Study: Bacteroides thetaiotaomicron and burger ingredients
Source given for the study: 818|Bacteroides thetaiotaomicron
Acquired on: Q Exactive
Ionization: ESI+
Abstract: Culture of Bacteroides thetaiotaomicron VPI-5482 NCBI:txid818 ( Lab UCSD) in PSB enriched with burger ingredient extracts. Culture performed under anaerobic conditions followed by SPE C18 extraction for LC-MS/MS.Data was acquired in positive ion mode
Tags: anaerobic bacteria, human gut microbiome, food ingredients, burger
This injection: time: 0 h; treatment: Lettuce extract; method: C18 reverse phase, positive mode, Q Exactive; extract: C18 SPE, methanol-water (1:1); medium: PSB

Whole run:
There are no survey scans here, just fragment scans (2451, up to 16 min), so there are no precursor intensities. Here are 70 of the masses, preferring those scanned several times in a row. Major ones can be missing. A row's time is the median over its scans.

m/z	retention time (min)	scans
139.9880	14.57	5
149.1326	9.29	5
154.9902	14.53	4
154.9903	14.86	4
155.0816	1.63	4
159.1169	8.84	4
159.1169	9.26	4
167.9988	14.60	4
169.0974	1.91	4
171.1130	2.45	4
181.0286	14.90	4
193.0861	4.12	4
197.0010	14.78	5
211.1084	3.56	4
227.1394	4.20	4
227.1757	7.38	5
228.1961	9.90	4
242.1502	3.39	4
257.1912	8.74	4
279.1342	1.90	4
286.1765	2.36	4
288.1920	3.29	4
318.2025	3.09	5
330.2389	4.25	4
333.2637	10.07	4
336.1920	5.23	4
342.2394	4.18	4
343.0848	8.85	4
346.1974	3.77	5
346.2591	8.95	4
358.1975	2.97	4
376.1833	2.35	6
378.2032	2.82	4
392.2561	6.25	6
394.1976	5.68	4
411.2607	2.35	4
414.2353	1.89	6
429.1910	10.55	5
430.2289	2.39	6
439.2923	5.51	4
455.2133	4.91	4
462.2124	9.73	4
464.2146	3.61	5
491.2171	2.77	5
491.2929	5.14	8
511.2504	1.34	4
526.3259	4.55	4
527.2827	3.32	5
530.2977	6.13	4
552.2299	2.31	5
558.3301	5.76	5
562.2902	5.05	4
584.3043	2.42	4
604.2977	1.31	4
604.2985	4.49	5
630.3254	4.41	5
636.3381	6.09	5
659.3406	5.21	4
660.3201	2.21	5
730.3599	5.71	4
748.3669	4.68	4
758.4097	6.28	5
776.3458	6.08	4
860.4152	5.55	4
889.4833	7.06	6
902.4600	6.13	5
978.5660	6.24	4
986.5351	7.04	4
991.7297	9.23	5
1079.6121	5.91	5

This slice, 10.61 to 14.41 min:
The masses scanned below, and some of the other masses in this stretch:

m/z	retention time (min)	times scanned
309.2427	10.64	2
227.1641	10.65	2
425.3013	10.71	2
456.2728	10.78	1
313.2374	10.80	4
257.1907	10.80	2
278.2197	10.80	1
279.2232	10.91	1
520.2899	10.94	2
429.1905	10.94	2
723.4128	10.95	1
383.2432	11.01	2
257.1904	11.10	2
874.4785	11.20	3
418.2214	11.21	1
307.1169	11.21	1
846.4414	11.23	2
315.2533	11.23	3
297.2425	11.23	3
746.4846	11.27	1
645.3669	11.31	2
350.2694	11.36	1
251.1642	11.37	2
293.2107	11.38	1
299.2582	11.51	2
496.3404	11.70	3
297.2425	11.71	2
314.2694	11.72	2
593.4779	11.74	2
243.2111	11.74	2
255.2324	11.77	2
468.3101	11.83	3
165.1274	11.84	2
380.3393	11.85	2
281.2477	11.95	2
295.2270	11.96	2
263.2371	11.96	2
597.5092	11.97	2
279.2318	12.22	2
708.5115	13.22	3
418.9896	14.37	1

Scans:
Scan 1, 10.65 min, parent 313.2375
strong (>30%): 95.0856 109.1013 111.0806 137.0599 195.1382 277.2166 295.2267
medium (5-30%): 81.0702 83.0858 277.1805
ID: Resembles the [M+H-H2O]+ spectrum of FA 18:2;O3 (m/z 311.2217); the precursor differs by +H2. Ion formula C18H33O4+. The link is tentative.
Peak assignments: 295.2267: C18H31O3+ (H2O lost); 277.2166: C18H29O2+ (2 H2O lost); 195.1382: C12H19O2+; 111.0806: C7H11O+; 109.1013: C8H13+; 95.0856: C7H11+; 83.0858: C6H11+; 81.0702: C6H9+

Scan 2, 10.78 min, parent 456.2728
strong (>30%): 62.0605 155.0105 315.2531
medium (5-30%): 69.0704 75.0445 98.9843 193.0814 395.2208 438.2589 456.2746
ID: Ion formula probably C20H43NO8P+. This scan alone may not settle the call.
Peak assignments: 456.2746: C20H43NO8P+ (precursor); 395.2208: C18H36O7P+ (C2H7NO lost); 315.2531: C18H35O4+; 155.0105: C3H8O5P+; 98.9843: H4O4P+; 75.0445: C3H7O2+; 69.0704: C5H9+; 62.0605: C2H8NO+

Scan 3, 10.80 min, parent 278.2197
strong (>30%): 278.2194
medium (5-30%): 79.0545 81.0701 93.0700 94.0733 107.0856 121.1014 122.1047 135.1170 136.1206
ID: Composition C18H29O2+; not identified further. What was isolated is the M+1 isotope of that ion.

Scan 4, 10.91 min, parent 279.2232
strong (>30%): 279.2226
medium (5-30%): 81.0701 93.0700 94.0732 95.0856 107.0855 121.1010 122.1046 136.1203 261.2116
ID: Precursor loses H2O to 261.2116.

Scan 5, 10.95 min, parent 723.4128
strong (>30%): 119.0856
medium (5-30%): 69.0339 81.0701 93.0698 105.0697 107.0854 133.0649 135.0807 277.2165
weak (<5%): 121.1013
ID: Small ions: 135.0807 C9H11O+, 119.0856 C9H11+, 107.0854 C8H11+, 105.0697 C8H9+, 93.0698 C7H9+, 81.0701 C6H9+, 69.0339 C4H5O+. Tentative formulas, best first: C42H59O10+, score 0.16.

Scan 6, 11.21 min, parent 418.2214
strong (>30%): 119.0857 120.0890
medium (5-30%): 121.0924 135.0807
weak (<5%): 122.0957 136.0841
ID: Small ions: 135.0807 C9H11O+, 119.0857 C9H11+.

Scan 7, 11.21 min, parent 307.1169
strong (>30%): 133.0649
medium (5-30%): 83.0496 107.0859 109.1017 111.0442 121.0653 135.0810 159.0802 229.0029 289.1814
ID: Ion formula probably C16H19O6+. This scan alone may not settle the call.
Peak assignments: 159.0802: C11H11O+; 135.0810: C9H11O+; 133.0649: C9H9O+; 121.0653: C8H9O+; 111.0442: C6H7O2+; 109.1017: C8H13+; 107.0859: C8H11+; 83.0496: C5H7O+

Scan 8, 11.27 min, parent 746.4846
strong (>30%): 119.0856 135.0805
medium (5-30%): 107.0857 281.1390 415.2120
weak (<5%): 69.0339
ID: Small ions: 135.0805 C9H11O+, 119.0856 C9H11+, 107.0857 C8H11+.

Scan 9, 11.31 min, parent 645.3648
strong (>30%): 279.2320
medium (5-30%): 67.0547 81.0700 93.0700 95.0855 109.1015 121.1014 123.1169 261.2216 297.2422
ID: Tentative formulas, best first: C36H53O10+, score 0.52. The first would be C36H52O10 as [M+H]+. Assuming C36H53O10+: fragment formulas: 297.2422 C18H33O3+, 279.2320 C18H31O2+, 261.2216 C18H29O+, 123.1169 C9H15+, 121.1014 C9H13+, 109.1015 C8H13+, 95.0855 C7H11+, 93.0700 C7H9+, 81.0700 C6H9+, 67.0547 C5H7+.

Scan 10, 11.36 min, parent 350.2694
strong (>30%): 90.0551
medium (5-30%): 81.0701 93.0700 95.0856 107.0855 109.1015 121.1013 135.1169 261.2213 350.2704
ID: A weak lead: FA 18:3 amide of alanine, C21H35NO3, [M+H]+.
Peak assignments: 350.2704: C21H36NO3+ (precursor); 261.2213: C18H29O+ (C3H7NO2 lost); 135.1169: C10H15+; 121.1013: C9H13+; 109.1015: C8H13+; 107.0855: C8H11+; 95.0856: C7H11+; 93.0700: C7H9+; 90.0551: C3H8NO2+; 81.0701: C6H9+

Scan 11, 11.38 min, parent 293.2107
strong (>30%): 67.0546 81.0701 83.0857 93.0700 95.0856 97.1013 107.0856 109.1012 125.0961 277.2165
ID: Composition C18H29O3+; not identified further.
Peak assignments: 125.0961: C8H13O+; 109.1012: C8H13+; 107.0856: C8H11+; 97.1013: C7H13+; 95.0856: C7H11+; 93.0700: C7H9+; 83.0857: C6H11+; 81.0701: C6H9+; 67.0546: C5H7+

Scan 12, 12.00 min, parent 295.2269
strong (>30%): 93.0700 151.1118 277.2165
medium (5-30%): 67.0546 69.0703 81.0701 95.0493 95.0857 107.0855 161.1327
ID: C18H31O3+; most likely C18H30O3 as [M+H]+. No structure assigned. Class: Fatty Acyls.
Peak assignments: 277.2165: C18H29O2+ (H2O lost); 161.1327: C12H17+; 151.1118: C10H15O+; 107.0855: C8H11+; 95.0857: C7H11+; 95.0493: C6H7O+; 93.0700: C7H9+; 81.0701: C6H9+; 69.0703: C5H9+; 67.0546: C5H7+

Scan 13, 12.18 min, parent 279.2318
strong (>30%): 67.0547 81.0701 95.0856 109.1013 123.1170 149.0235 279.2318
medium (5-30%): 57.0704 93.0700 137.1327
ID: Composition C18H31O2+; not identified further. Class: Fatty Acyls.
Peak assignments: 279.2318: C18H31O2+ (precursor); 137.1327: C10H17+; 123.1170: C9H15+; 109.1013: C8H13+; 95.0856: C7H11+; 93.0700: C7H9+; 81.0701: C6H9+; 67.0547: C5H7+; 57.0704: C4H9+

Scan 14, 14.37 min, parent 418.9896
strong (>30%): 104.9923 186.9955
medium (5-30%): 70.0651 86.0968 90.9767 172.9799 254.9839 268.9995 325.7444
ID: Small ions: 86.0968 C5H12N+, 70.0651 C4H8N+.

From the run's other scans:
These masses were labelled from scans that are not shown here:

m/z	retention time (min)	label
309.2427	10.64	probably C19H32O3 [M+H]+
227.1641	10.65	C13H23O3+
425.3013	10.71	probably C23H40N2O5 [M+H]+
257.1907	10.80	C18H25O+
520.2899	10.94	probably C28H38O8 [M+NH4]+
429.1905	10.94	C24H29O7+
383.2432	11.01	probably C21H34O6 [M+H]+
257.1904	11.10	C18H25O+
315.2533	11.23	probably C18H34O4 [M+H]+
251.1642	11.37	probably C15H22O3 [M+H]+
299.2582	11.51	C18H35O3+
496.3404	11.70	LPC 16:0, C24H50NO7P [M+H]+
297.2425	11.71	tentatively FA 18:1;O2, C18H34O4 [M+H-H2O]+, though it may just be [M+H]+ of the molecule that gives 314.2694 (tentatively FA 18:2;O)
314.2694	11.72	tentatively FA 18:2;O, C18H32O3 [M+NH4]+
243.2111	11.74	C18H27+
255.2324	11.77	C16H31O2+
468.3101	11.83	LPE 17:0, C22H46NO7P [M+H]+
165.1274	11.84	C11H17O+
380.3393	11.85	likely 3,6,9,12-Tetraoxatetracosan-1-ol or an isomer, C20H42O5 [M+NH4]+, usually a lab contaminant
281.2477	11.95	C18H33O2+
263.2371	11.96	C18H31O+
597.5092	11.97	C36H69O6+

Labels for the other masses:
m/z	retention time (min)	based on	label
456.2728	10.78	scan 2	tentatively C20H43NO8P+
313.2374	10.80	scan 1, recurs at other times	C18H33O4+ (perhaps background, or a peak's tail)
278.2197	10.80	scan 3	perhaps an isotope peak of C18H29O2+
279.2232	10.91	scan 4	unassigned
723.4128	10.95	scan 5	unassigned
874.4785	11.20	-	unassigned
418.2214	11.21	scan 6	unassigned
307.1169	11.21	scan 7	tentatively C16H19O6+
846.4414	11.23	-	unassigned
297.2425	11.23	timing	probably [M+H-H2O]+ of the molecule that gives 315.2533 (C18H34O4)
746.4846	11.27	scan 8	unassigned
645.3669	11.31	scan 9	unassigned
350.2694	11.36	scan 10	tentatively FA 18:3 amide of alanine, C21H35NO3 [M+H]+
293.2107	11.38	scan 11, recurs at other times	C18H29O3+ (perhaps background, or a peak's tail)
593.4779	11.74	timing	probably [2M+H]+ of the molecule that gives 314.2694 (tentatively FA 18:2;O)
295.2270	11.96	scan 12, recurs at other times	probably C18H30O3 [M+H]+ (perhaps background, or a peak's tail)
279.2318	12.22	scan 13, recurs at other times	C18H31O2+ (perhaps background, or a peak's tail)
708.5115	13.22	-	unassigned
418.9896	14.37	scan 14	unassigned

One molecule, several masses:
- At 11.23 min, 2 masses probably come from one molecule, C18H34O4: 315.2533 [M+H]+ and 297.2425 [M+H-H2O]+.
- At 11.72 min, 2 masses probably come from one molecule, tentatively FA 18:2;O (C18H32O3): 314.2694 [M+NH4]+ and 593.4779 [2M+H]+.